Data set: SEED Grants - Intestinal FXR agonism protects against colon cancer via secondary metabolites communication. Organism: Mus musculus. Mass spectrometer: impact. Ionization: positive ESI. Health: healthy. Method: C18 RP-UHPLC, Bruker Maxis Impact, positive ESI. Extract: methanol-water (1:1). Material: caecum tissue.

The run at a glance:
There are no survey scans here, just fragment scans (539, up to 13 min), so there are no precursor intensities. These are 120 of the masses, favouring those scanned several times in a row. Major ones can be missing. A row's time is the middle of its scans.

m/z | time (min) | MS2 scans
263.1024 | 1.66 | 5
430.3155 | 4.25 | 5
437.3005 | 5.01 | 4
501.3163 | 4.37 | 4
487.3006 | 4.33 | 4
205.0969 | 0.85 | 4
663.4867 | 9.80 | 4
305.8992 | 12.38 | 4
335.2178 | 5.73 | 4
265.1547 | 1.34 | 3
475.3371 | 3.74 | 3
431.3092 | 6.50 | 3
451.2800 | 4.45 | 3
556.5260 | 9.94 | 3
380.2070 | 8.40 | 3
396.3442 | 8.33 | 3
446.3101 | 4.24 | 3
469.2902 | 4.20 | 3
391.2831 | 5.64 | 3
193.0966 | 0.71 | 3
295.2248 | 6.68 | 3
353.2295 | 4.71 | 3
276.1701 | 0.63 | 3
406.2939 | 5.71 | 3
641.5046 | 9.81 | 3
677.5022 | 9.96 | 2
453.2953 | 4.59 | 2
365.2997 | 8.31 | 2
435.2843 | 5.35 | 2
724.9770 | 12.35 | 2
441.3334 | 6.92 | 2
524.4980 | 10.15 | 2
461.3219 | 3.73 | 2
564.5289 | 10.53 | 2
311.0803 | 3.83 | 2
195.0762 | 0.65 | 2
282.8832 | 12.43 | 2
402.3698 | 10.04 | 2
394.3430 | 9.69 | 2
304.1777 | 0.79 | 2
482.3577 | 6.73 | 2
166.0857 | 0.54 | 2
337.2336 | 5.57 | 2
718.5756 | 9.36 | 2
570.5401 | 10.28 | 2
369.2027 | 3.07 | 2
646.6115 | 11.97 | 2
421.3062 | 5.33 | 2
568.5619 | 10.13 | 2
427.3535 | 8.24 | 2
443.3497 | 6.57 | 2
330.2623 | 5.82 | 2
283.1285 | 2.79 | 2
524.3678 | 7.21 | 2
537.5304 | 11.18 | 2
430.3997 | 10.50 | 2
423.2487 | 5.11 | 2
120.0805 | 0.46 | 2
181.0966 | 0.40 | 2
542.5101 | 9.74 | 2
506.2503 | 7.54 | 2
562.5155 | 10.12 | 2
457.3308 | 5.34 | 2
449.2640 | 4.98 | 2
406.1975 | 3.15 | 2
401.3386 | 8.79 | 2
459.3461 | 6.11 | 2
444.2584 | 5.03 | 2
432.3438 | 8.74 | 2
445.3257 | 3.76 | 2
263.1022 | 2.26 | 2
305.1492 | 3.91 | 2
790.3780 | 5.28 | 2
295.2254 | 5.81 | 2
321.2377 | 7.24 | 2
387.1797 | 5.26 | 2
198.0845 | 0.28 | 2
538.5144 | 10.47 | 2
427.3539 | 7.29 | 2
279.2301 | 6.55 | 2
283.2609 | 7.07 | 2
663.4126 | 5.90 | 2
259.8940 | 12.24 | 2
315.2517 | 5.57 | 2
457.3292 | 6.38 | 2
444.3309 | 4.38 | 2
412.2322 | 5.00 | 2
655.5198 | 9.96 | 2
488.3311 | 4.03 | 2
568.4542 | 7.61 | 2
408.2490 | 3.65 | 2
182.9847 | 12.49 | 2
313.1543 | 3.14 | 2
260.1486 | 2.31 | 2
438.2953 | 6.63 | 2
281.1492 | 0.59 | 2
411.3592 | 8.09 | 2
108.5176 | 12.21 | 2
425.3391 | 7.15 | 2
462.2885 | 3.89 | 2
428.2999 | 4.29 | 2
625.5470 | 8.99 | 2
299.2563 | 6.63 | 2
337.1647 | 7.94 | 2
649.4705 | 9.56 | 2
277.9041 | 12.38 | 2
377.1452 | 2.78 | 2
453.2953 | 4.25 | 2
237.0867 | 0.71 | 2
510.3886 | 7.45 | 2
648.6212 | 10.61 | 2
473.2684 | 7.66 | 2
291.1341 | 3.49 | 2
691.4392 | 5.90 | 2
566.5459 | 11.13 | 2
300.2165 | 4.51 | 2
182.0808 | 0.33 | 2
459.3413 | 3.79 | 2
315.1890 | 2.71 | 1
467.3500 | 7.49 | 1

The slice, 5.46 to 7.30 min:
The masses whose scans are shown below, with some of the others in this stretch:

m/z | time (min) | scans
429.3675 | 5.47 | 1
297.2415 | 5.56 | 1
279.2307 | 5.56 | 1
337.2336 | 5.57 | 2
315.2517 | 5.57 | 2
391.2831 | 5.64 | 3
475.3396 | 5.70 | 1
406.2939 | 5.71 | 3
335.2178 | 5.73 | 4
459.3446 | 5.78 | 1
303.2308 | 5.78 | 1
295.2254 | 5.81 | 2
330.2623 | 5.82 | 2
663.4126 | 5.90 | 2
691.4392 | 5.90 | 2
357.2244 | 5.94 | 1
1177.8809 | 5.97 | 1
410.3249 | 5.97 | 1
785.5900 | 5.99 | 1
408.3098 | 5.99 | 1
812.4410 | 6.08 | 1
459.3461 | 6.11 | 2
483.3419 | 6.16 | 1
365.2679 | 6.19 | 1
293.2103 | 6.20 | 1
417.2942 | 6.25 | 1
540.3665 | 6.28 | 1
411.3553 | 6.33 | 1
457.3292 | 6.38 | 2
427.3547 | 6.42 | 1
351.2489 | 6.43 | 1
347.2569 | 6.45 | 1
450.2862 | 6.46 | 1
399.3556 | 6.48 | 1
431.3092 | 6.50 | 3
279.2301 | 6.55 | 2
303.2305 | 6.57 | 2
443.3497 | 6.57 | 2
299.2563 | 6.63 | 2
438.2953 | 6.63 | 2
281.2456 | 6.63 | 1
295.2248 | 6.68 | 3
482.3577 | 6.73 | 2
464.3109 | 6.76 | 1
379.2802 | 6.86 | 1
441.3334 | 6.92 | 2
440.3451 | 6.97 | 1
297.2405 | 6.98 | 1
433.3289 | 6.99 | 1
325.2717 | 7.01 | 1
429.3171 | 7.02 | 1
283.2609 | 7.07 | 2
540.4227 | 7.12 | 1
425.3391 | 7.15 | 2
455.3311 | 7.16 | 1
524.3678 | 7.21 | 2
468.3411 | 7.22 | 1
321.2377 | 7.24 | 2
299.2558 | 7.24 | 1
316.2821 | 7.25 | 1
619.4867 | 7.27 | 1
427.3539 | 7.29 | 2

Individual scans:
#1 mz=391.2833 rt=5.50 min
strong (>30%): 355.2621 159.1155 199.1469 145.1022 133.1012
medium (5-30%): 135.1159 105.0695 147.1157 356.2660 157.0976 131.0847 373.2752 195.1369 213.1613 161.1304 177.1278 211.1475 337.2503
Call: C24H39O4+; most likely C24H38O4 as [M+H]+. No structure assigned. Estimated probability 0.79.
Candidates, with the chance of each:
  CC(CCC(=O)O)C1CCC2C3CC(=O)C4CC(O)CCC4(C)C3CCC12C as [M+H]+: 0.16
  3beta,7beta-Dihydroxychol-5-en-24-oic Acid, CC(CCC(=O)O)C1CCC2C3C(O)C=C4CC(O)CCC4(C)C3CCC12C as [M+H]+: 0.06
  Muricholic acid, CC(CCC(=O)O)C1CCC2C3C(O)C(O)C4CC(O)CCC4(C)C3CCC12C as [M+H-H2O]+: 0.04
  12alpha-hydroxy-3-oxo-5beta-cholan-24-oate, CC(CCC(=O)O)C1CCC2C3CCC4CC(=O)CCC4(C)C3CC(O)C12C as [M+H]+: 0.04
  something else: 0.70
Peaks:
  m/z 105.0695 C8H9+
  m/z 131.0847 C10H11+
  m/z 133.1012 C10H13+
  m/z 135.1159 C10H15+
  m/z 147.1157 C11H15+
  m/z 159.1155 C12H15+
  m/z 161.1304 C12H17+
  m/z 177.1278 C12H17O+
  m/z 195.1369 C12H19O2+
  m/z 199.1469 C15H19+
  m/z 211.1475 C16H19+
  m/z 213.1613 C16H21+
  m/z 337.2503 C24H33O+ (loss of 3 H2O)
  m/z 355.2621 C24H35O2+ (loss of 2 H2O)

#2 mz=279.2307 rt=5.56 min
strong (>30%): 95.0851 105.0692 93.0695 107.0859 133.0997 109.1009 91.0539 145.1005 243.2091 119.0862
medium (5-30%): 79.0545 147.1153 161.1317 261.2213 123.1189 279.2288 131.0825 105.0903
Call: Ion formula C18H31O2+; adduct and structure open. Estimated probability 1.00.
Peaks:
  m/z 79.0545 C6H7+
  m/z 91.0539 C7H7+
  m/z 93.0695 C7H9+
  m/z 95.0851 C7H11+
  m/z 105.0692 C8H9+
  m/z 105.0903 C5H13O2+
  m/z 107.0859 C8H11+
  m/z 109.1009 C8H13+
  m/z 119.0862 C9H11+
  m/z 133.0997 C10H13+
  m/z 145.1005 C11H13+
  m/z 147.1153 C11H15+
  m/z 161.1317 C12H17+
  m/z 243.2091 C18H27+ (loss of 2 H2O)
  m/z 261.2213 C18H29O+ (loss of H2O)
  m/z 279.2288 precursor

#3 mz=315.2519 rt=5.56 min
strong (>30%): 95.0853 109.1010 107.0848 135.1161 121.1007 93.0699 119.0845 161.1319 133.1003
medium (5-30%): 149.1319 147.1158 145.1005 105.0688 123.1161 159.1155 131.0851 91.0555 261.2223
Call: C18H35O4+; most likely C18H34O4 as [M+H]+. No structure assigned. Estimated probability 0.88.
Candidates for C18H34O4 [M+H]+, with the chance of each:
  18-hydroxy-(9,10)-epoxy-octadecanoate, O=C(O)CCCCCCCC1OC1CCCCCCCCO: 0.11
  something else: 0.89
Peaks:
  m/z 93.0699 C7H9+
  m/z 95.0853 C7H11+
  m/z 105.0688 C8H9+
  m/z 107.0848 C8H11+
  m/z 109.1010 C8H13+
  m/z 119.0845 C9H11+
  m/z 121.1007 C9H13+
  m/z 123.1161 C9H15+
  m/z 131.0851 C10H11+
  m/z 133.1003 C10H13+
  m/z 135.1161 C10H15+
  m/z 145.1005 C11H13+
  m/z 147.1158 C11H15+
  m/z 149.1319 C11H17+
  m/z 159.1155 C12H15+
  m/z 161.1319 C12H17+
  m/z 261.2223 C18H29O+ (loss of 3 H2O)

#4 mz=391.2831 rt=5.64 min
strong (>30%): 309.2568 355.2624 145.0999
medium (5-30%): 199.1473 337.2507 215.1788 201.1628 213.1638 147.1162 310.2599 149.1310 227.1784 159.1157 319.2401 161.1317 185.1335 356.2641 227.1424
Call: Putatively 12-Ketolithocholic acid (C24H38O4, [M+H]+): CC(CCC(=O)O)C1CCC2C3CCC4CC(O)CCC4(C)C3CC(=O)C12C.
Peaks:
  m/z 145.0999 C11H13+
  m/z 147.1162 C11H15+
  m/z 149.1310 C11H17+
  m/z 159.1157 C12H15+
  m/z 161.1317 C12H17+
  m/z 199.1473 C15H19+
  m/z 201.1628 C15H21+
  m/z 213.1638 C16H21+
  m/z 215.1788 C16H23+
  m/z 227.1784 C17H23+
  m/z 309.2568 C23H33+
  m/z 319.2401 C24H31+
  m/z 337.2507 C24H33O+ (loss of 3 H2O)
  m/z 355.2624 C24H35O2+ (loss of 2 H2O)

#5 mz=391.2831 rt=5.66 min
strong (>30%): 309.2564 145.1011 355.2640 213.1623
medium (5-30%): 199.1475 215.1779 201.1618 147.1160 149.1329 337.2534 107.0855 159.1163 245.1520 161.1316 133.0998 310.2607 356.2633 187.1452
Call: C24H38O4, seen as [M+H]+. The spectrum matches 12-Ketolithocholic acid, C1CC2C(CC(=O)C3(C)C(C(C)CCC(=O)O)CCC23)C2(C)CCC(O)CC12 (MSI level 2). (Lipids and lipid-like molecules > Steroids and steroid derivatives).
Peaks:
  m/z 107.0855 C8H11+
  m/z 133.0998 C10H13+
  m/z 145.1011 C11H13+
  m/z 147.1160 C11H15+
  m/z 149.1329 C11H17+
  m/z 159.1163 C12H15+
  m/z 161.1316 C12H17+
  m/z 199.1475 C15H19+
  m/z 201.1618 C15H21+
  m/z 213.1623 C16H21+
  m/z 215.1779 C16H23+
  m/z 245.1520 C16H21O2+
  m/z 309.2564 C23H33+
  m/z 337.2534 C24H33O+ (loss of 3 H2O)
  m/z 355.2640 C24H35O2+ (loss of 2 H2O)

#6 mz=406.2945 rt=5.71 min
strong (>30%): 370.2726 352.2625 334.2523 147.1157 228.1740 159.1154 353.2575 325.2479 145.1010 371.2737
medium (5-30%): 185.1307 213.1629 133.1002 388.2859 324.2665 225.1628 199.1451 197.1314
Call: Ion formula C24H40NO4+; adduct and structure open. Estimated probability 1.00.
Candidates for C24H39NO4 [M+H]+, with the chance of each:
  CC(CCC(=O)O)C1CCC2C3CCC4CC(O)CCC4(C)C3CC(=O)NC12C: 0.07
  CC(CCC(=O)O)C1CCC2C3C(=NO)CC4CC(O)CCC4(C)C3CCC12C: 0.06
  CC(CCC(N)=O)C1CCC2C3C(O)CC4CC(O)CCC4(C)C3CC(=O)C12C: 0.04
  something else: 0.83
Peaks:
  m/z 133.1002 C10H13+
  m/z 145.1010 C11H13+
  m/z 147.1157 C11H15+
  m/z 159.1154 C12H15+
  m/z 185.1307 C14H17+
  m/z 197.1314 C15H17+
  m/z 213.1629 C16H21+
  m/z 228.1740 C16H22N+
  m/z 324.2665 C23H34N+
  m/z 334.2523 C24H32N+
  m/z 352.2625 C24H34NO+ (loss of 3 H2O)
  m/z 370.2726 C24H36NO2+ (loss of 2 H2O)
  m/z 388.2859 C24H38NO3+ (loss of H2O)

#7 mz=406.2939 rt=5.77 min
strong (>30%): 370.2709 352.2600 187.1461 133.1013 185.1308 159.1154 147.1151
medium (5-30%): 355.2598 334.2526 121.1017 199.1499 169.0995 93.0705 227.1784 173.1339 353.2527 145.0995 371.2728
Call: Ion formula C24H40NO4+; adduct and structure open. Estimated probability 1.00. Class: Steroids and steroid derivatives.
Candidates for C24H39NO4 [M+H]+, with the chance of each:
  CC(CCC(=O)O)C1CCC2C3CCC4CC(O)CCC4(C)C3CC(=O)NC12C: 0.07
  CC(CCC(=O)O)C1CCC2C3C(=NO)CC4CC(O)CCC4(C)C3CCC12C: 0.06
  CC(CCC(N)=O)C1CCC2C3C(O)CC4CC(O)CCC4(C)C3CC(=O)C12C: 0.04
  something else: 0.83
Peaks:
  m/z 93.0705 C7H9+
  m/z 121.1017 C9H13+
  m/z 133.1013 C10H13+
  m/z 145.0995 C11H13+
  m/z 147.1151 C11H15+
  m/z 159.1154 C12H15+
  m/z 169.0995 C13H13+
  m/z 185.1308 C14H17+
  m/z 187.1461 C14H19+
  m/z 227.1784 C17H23+
  m/z 334.2526 C24H32N+
  m/z 352.2600 C24H34NO+ (loss of 3 H2O)
  m/z 370.2709 C24H36NO2+ (loss of 2 H2O)

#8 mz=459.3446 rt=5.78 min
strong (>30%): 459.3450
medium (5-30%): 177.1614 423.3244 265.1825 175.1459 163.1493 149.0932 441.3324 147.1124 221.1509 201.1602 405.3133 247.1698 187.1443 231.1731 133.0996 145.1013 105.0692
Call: Ion formula C29H47O4+; adduct and structure open. Estimated probability 0.94.
Peaks:
  m/z 105.0692 C8H9+
  m/z 133.0996 C10H13+
  m/z 145.1013 C11H13+
  m/z 175.1459 C13H19+
  m/z 177.1614 C13H21+
  m/z 221.1509 C14H21O2+
  m/z 231.1731 C16H23O+
  m/z 247.1698 C16H23O2+
  m/z 405.3133 C29H41O+ (loss of 3 H2O)
  m/z 423.3244 C29H43O2+ (loss of 2 H2O)
  m/z 441.3324 C29H45O3+ (loss of H2O)
  m/z 459.3450 precursor

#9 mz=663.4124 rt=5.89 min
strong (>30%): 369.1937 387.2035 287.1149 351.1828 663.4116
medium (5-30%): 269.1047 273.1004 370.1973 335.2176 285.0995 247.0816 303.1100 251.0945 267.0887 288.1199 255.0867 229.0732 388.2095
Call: Candidate ion formulas, none certain: C43H55N2O4+ 0.11.

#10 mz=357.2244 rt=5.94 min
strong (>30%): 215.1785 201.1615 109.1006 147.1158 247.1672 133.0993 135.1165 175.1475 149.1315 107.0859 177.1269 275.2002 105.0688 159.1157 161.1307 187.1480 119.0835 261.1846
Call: Candidate ion formulas, none certain: C19H33O6+ 0.41. Fragments with one fitting formula: 149.1315 C11H17+, 135.1165 C10H15+, 109.1006 C8H13+, 107.0859 C8H11+.

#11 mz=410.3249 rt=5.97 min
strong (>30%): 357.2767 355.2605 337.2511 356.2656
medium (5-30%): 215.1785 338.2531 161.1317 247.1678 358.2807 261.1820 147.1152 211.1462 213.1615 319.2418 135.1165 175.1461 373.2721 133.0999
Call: [M+NH4]+ of C24H40O4: Deoxycholic acid, CC(CCC(=O)O)C1CCC2C3CCC4CC(O)CCC4(C)C3CC(O)C12C, or an isomer much like it. Some main peaks are unassigned, so the spectrum may be mixed.

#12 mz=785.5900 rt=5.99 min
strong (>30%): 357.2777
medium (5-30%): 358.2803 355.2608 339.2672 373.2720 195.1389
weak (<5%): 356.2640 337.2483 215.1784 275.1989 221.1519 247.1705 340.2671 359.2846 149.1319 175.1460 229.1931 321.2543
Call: Comes out with scan 11, and together they fit one molecule, C24H40O4, as [M+NH4]+ there and [2M+H]+ here. The ion is then C48H81O8+.
Peaks:
  m/z 215.1784 C16H23+
  m/z 337.2483 C24H33O+
  m/z 339.2672 C24H35O+
  m/z 355.2608 C24H35O2+
  m/z 357.2777 C24H37O2+
  m/z 373.2720 C24H37O3+

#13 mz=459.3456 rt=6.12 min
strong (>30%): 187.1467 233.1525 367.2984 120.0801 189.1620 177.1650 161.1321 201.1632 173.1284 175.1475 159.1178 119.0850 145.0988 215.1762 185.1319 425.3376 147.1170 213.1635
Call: Level 4: C29H46O4 | [M+H]+.
Peaks:
  m/z 119.0850 C9H11+
  m/z 147.1170 C11H15+
  m/z 161.1321 C12H17+
  m/z 175.1475 C13H19+
  m/z 185.1319 C14H17+
  m/z 187.1467 C14H19+
  m/z 189.1620 C14H21+
  m/z 201.1632 C15H21+
  m/z 213.1635 C16H21+
  m/z 233.1525 C15H21O2+
  m/z 367.2984 C26H39O+ (loss of C3H8O3)

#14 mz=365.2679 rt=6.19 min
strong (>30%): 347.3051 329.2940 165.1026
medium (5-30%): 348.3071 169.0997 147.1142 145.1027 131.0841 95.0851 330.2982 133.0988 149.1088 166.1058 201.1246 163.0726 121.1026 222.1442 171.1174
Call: Ion formula probably C22H37O4+. Some main peaks are unassigned, so the spectrum may be mixed.

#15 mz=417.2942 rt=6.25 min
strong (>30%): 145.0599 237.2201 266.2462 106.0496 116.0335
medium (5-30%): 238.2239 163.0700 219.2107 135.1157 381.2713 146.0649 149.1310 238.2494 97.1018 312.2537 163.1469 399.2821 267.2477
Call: C21H41N2O6+; most likely C21H40N2O6 as [M+H]+. No structure assigned. Estimated probability 0.96. Class: Carboxylic acids and derivatives.
Candidates for C21H40N2O6 [M+H]+, with the chance of each:
  CCCCCCCCCCCCCC(O)CC(=O)NCC(=O)NC(CO)C(=O)O (in silico): 0.18
  CC(C)CCCCCCCCCCC(O)CC(=O)NCC(=O)NC(CO)C(=O)O (in silico): 0.04
  something else: 0.78
Peaks:
  m/z 97.1018 C7H13+
  m/z 106.0496 C3H8NO3+
  m/z 116.0335 C4H6NO3+
  m/z 135.1157 C10H15+
  m/z 145.0599 C5H9N2O3+
  m/z 149.1310 C11H17+
  m/z 163.0700 C5H11N2O4+
  m/z 163.1469 C12H19+
  m/z 219.2107 C16H27+
  m/z 237.2201 C16H29O+
  m/z 266.2462 C17H32NO+
  m/z 312.2537 C18H34NO3+
  m/z 381.2713 C21H37N2O4+ (loss of 2 H2O)
  m/z 399.2821 C21H39N2O5+ (loss of H2O)

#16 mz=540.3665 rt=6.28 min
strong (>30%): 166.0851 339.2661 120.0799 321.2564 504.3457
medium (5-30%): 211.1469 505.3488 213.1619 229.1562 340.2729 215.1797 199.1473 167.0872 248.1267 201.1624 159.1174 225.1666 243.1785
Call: Putatively Phe-DCA (C33H49NO5, [M+H]+): CC(CCC(=O)NC(Cc1ccccc1)C(=O)O)C1CCC2C3CCC4CC(O)CCC4(C)C3CC(O)C12C Ambiguous: Phenylalanine conjugated chenodeoxycholic acid (CC(CCC(=O)NC(Cc1ccccc1)C(=O)O)C1CCC2C3C(O)CC4CC(O)CCC4(C)C3CCC12C) fits too.
Peaks:
  m/z 120.0799 C8H10N+
  m/z 159.1174 C12H15+
  m/z 166.0851 C9H12NO2+
  m/z 199.1473 C15H19+
  m/z 201.1624 C15H21+
  m/z 211.1469 C16H19+
  m/z 213.1619 C16H21+
  m/z 215.1797 C16H23+
  m/z 229.1562 C16H21O+
  m/z 248.1267 C14H18NO3+
  m/z 321.2564 C24H33+
  m/z 339.2661 C24H35O+
  m/z 504.3457 C33H46NO3+ (loss of 2 H2O)

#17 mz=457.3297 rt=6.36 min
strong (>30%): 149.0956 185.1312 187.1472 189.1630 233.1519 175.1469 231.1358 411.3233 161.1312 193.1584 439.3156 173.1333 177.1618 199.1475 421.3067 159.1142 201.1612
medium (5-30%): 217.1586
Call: Ion formula C29H45O4+; adduct and structure open. Estimated probability 1.00.
Peaks:
  m/z 149.0956 C10H13O+
  m/z 161.1312 C12H17+
  m/z 175.1469 C13H19+
  m/z 177.1618 C13H21+
  m/z 185.1312 C14H17+
  m/z 187.1472 C14H19+
  m/z 189.1630 C14H21+
  m/z 193.1584 C13H21O+
  m/z 199.1475 C15H19+
  m/z 201.1612 C15H21+
  m/z 217.1586 C15H21O+
  m/z 231.1358 C15H19O2+
  m/z 233.1519 C15H21O2+
  m/z 411.3233 C28H43O2+ (loss of CH2O2)
  m/z 421.3067 C29H41O2+ (loss of 2 H2O)
  m/z 439.3156 C29H43O3+ (loss of H2O)

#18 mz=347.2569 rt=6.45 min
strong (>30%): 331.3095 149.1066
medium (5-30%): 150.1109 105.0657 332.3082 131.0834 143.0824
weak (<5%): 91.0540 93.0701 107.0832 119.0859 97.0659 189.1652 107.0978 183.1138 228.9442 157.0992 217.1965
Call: Ion formula probably C22H35O3+. Some main peaks are unassigned, so the spectrum may be mixed.

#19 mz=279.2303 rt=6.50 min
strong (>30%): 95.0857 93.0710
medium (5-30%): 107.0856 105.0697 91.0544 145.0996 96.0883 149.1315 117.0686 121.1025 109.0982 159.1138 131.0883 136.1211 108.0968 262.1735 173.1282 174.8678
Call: Ion formula C18H31O2+; adduct and structure open. Estimated probability 0.94.
Peaks:
  m/z 91.0544 C7H7+
  m/z 95.0857 C7H11+
  m/z 105.0697 C8H9+
  m/z 107.0856 C8H11+
  m/z 117.0686 C9H9+
  m/z 145.0996 C11H13+
  m/z 149.1315 C11H17+

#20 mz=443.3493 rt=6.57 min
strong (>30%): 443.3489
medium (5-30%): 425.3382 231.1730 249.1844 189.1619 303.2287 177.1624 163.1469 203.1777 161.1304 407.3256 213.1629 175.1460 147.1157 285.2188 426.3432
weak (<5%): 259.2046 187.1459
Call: C29H47O3+; most likely C29H46O3 as [M+H]+. No structure assigned. Estimated probability 0.92.
Peaks:
  m/z 147.1157 C11H15+
  m/z 161.1304 C12H17+
  m/z 163.1469 C12H19+
  m/z 175.1460 C13H19+
  m/z 177.1624 C13H21+
  m/z 187.1459 C14H19+
  m/z 189.1619 C14H21+
  m/z 203.1777 C15H23+
  m/z 213.1629 C16H21+
  m/z 231.1730 C16H23O+
  m/z 249.1844 C16H25O2+
  m/z 259.2046 C18H27O+
  m/z 285.2188 C20H29O+
  m/z 303.2287 C20H31O2+
  m/z 407.3256 C29H43O+ (loss of 2 H2O)
  m/z 425.3382 C29H45O2+ (loss of H2O)
  m/z 443.3489 precursor

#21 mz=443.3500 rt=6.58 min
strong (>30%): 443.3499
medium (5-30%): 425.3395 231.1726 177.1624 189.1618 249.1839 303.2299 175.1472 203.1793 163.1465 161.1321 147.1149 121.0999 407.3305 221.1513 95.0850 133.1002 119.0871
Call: Level 3: related to the [M+H]+ ion of Soyaspongenol C, CC1(C)C=CC2(C)CCC3(C)C(=CCC4C5(C)CCC(O)C(C)(CO)C5CCC43C)C2C1, with +O -CH2 (+1.9793 Da). So [M+H]+ of C29H46O3. The formula is firmer than the structure.
Peaks:
  m/z 95.0850 C7H11+
  m/z 121.0999 C9H13+
  m/z 133.1002 C10H13+
  m/z 147.1149 C11H15+
  m/z 161.1321 C12H17+
  m/z 163.1465 C12H19+
  m/z 175.1472 C13H19+
  m/z 177.1624 C13H21+
  m/z 189.1618 C14H21+
  m/z 203.1793 C15H23+
  m/z 221.1513 C14H21O2+
  m/z 231.1726 C16H23O+
  m/z 249.1839 C16H25O2+
  m/z 425.3395 C29H45O2+ (loss of H2O)
  m/z 443.3499 precursor

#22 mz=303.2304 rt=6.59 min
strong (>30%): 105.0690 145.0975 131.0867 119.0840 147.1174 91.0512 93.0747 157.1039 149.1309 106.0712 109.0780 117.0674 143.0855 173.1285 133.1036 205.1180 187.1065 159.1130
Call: Ion formula C20H31O2+; adduct and structure open. Some main peaks are unassigned, so the spectrum may be mixed.

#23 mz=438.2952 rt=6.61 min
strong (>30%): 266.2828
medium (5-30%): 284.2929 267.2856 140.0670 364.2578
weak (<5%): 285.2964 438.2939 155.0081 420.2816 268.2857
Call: Level 3: C21H44NO6P | [M+H]+ | LPE O-16:1 or isomer. Class: ether lysophosphatidylethanolamine.
Peaks:
  m/z 266.2828 C18H36N+
  m/z 284.2929 C18H38NO+
  m/z 364.2578 C18H39NO4P+ (loss of C3H6O2)
  m/z 420.2816 C21H43NO5P+ (loss of H2O)
  m/z 438.2939 precursor

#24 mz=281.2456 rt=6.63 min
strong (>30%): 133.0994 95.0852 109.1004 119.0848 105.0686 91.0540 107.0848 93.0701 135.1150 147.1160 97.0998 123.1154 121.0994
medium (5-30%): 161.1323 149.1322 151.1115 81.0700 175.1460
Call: Ion formula C18H33O2+; adduct and structure open. Estimated probability 1.00. Class: Fatty Acyls.
Peaks:
  m/z 81.0700 C6H9+
  m/z 91.0540 C7H7+
  m/z 93.0701 C7H9+
  m/z 95.0852 C7H11+
  m/z 97.0998 C7H13+
  m/z 105.0686 C8H9+
  m/z 107.0848 C8H11+
  m/z 109.1004 C8H13+
  m/z 119.0848 C9H11+
  m/z 121.0994 C9H13+
  m/z 123.1154 C9H15+
  m/z 133.0994 C10H13+
  m/z 135.1150 C10H15+
  m/z 147.1160 C11H15+
  m/z 149.1322 C11H17+
  m/z 151.1115 C10H15O+

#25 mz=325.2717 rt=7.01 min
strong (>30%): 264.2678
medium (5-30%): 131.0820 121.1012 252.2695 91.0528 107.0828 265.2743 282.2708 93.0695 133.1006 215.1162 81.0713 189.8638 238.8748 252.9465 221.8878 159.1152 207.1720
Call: Fragments with one fitting formula: 121.1012 C9H13+, 93.0695 C7H9+.

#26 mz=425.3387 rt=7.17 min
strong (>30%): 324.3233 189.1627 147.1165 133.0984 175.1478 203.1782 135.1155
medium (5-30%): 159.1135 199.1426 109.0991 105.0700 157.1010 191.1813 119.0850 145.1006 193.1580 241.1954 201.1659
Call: Ion formula probably C29H45O2+. A better scan would help confirm this. Estimated probability 0.78.
Peaks:
  m/z 105.0700 C8H9+
  m/z 119.0850 C9H11+
  m/z 135.1155 C10H15+
  m/z 145.1006 C11H13+
  m/z 147.1165 C11H15+
  m/z 157.1010 C12H13+
  m/z 175.1478 C13H19+
  m/z 189.1627 C14H21+
  m/z 193.1580 C13H21O+
  m/z 203.1782 C15H23+
  m/z 241.1954 C18H25+

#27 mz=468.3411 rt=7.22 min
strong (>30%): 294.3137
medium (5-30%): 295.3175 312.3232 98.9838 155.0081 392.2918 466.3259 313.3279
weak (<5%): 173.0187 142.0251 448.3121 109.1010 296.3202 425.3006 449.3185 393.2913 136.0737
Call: Likely the lipid LPE O-18:0 (C23H50NO6P, [M+H]+). Estimated probability 0.88.
Peaks:
  m/z 98.9838 H4O4P+
  m/z 173.0187 C3H10O6P+
  m/z 294.3137 C20H40N+
  m/z 312.3232 C20H42NO+
  m/z 392.2918 C20H43NO4P+ (loss of C3H8O2)

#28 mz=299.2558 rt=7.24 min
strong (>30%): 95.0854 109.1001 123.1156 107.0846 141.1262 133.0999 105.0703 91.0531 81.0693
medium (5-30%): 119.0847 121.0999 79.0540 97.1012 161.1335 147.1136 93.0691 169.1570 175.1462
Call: Tentatively 10-Oxooctadecanoic acid, CCCCCCCCC(=O)CCCCCCCCC(=O)O (C18H34O3, [M+H]+). Estimated probability 0.63. Class: Fatty Acyls.
Candidates for C18H34O3 [M+H]+, with the chance of each:
  10-Oxooctadecanoic acid, CCCCCCCCC(=O)CCCCCCCCC(=O)O: 0.63
  something else: 0.37
Peaks:
  m/z 79.0540 C6H7+
  m/z 81.0693 C6H9+
  m/z 91.0531 C7H7+
  m/z 93.0691 C7H9+
  m/z 95.0854 C7H11+
  m/z 97.1012 C7H13+
  m/z 105.0703 C8H9+
  m/z 107.0846 C8H11+
  m/z 109.1001 C8H13+
  m/z 119.0847 C9H11+
  m/z 121.0999 C9H13+
  m/z 123.1156 C9H15+
  m/z 133.0999 C10H13+
  m/z 141.1262 C9H17O+
  m/z 169.1570 C11H21O+

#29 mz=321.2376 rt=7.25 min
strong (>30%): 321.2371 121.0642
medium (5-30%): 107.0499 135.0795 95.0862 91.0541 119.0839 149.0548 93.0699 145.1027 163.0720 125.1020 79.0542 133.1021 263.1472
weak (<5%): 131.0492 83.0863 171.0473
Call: Elutes with scan 28, and together they fit one molecule, C18H34O3, as [M+H]+ there and [M+Na]+ here. Tentatively 10-Oxooctadecanoic acid, CCCCCCCCC(=O)CCCCCCCCC(=O)O (C18H34O3, [M+Na]+). Estimated probability 0.59. Class: Fatty Acyls. This ion alone may not settle the call.
Peaks:
  m/z 79.0542 C6H7+
  m/z 83.0863 C6H11+
  m/z 91.0541 C7H7+
  m/z 93.0699 C7H9+
  m/z 95.0862 C7H11+
  m/z 107.0499 C7H7O+
  m/z 121.0642 C8H9O+
  m/z 135.0795 C9H11O+
  m/z 163.0720 C8H12NaO2+
  m/z 321.2371 precursor

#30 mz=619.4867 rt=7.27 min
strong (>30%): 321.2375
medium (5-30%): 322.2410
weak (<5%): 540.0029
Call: Comes out with scan 28, and together they fit one molecule, C18H34O3, as [M+H]+ there and [2M+Na]+ here. That would make the ion C36H68NaO6+.
Peaks:
  m/z 321.2375 C18H34NaO3+

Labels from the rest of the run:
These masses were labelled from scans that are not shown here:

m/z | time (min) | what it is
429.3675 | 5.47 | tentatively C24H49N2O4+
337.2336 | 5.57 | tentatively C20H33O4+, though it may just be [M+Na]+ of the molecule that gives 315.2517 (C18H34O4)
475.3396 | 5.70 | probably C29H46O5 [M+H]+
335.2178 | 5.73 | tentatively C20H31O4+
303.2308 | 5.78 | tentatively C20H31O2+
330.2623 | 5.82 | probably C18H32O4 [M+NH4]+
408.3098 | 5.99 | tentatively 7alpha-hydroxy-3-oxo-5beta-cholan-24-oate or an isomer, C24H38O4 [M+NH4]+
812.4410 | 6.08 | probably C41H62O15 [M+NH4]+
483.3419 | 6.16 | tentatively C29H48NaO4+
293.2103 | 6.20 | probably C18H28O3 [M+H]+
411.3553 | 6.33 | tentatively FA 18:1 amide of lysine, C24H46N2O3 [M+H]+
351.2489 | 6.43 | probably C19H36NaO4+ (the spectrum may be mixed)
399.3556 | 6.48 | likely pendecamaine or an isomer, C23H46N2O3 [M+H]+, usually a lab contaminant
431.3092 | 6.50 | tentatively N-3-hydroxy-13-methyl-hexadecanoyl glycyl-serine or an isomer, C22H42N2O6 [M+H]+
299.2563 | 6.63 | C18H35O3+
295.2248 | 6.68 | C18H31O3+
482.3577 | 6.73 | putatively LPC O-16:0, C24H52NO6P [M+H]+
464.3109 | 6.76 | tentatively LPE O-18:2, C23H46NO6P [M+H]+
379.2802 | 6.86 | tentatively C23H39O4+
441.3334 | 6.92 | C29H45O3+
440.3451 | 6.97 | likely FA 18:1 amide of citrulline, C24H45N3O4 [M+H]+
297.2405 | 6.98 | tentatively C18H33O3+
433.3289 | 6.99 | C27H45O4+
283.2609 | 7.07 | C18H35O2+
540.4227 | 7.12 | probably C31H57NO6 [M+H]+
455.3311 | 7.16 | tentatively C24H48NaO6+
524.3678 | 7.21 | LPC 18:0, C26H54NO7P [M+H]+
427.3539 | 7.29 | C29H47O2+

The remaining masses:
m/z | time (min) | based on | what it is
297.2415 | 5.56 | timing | probably [M+H-H2O]+ of the molecule that gives 315.2517 (C18H34O4)
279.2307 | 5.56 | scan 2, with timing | probably [M+H-2H2O]+ of the molecule that gives 315.2517 (C18H34O4)
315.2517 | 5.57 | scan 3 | probably C18H34O4 [M+H]+
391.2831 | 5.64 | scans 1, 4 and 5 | putatively 12-Ketolithocholic acid, C24H38O4 [M+H]+
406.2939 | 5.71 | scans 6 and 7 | C24H40NO4+
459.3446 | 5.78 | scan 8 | C29H47O4+
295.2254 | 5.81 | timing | probably [M+H-H2O]+ of the molecule that gives 330.2623 (C18H32O4)
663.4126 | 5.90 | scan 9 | not assigned
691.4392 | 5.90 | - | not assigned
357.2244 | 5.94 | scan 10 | not assigned
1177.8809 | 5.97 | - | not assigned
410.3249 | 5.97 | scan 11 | likely Deoxycholic acid or an isomer, C24H40O4 [M+NH4]+ (the spectrum may be mixed)
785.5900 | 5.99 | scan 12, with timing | probably [2M+H]+ of the molecule that gives 410.3249 (likely Deoxycholic acid or an isomer)
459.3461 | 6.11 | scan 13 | probably C29H46O4 [M+H]+
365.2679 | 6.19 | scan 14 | tentatively C22H37O4+ (the spectrum may be mixed)
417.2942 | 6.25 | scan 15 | probably C21H40N2O6 [M+H]+
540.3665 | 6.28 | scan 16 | putatively Phe-DCA or an isomer, C33H49NO5 [M+H]+
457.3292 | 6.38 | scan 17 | C29H45O4+
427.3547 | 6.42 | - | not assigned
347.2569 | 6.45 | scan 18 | tentatively C22H35O3+ (the spectrum may be mixed)
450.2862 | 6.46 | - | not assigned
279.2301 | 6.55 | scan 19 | C18H31O2+
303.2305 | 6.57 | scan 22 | probably C20H31O2+ (the spectrum may be mixed)
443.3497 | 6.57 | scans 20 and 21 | probably C29H46O3 [M+H]+
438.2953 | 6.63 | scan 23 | tentatively LPE O-16:1 or an isomer, C21H44NO6P [M+H]+
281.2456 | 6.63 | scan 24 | C18H33O2+
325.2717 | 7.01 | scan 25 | not assigned
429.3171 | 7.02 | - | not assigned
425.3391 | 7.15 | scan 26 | tentatively C29H45O2+
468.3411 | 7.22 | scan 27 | likely LPE O-18:0, C23H50NO6P [M+H]+
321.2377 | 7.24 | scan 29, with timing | probably [M+Na]+ of the molecule that gives 299.2558 (tentatively 10-Oxooctadecanoic acid)
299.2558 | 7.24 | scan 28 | tentatively 10-Oxooctadecanoic acid, C18H34O3 [M+H]+
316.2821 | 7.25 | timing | probably [M+NH4]+ of the molecule that gives 299.2558 (tentatively 10-Oxooctadecanoic acid)
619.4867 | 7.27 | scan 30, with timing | probably [2M+Na]+ of the molecule that gives 299.2558 (tentatively 10-Oxooctadecanoic acid)

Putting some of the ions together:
- At 5.57 min, 3 masses probably come from one molecule, C18H34O4: 315.2517 [M+H]+, 297.2415 [M+H-H2O]+ and 279.2307 [M+H-2H2O]+.
- At 5.82 min, 2 masses probably come from one molecule, C18H32O4: 330.2623 [M+NH4]+ and 295.2254 [M+H-H2O]+.
- At 5.97 min, 2 masses probably come from one molecule, likely Deoxycholic acid or an isomer (C24H40O4): 410.3249 [M+NH4]+ and 785.5900 [2M+H]+.
- At 7.24 min, 4 masses probably come from one molecule, tentatively 10-Oxooctadecanoic acid (C18H34O3): 299.2558 [M+H]+, 321.2377 [M+Na]+, 316.2821 [M+NH4]+ and 619.4867 [2M+Na]+.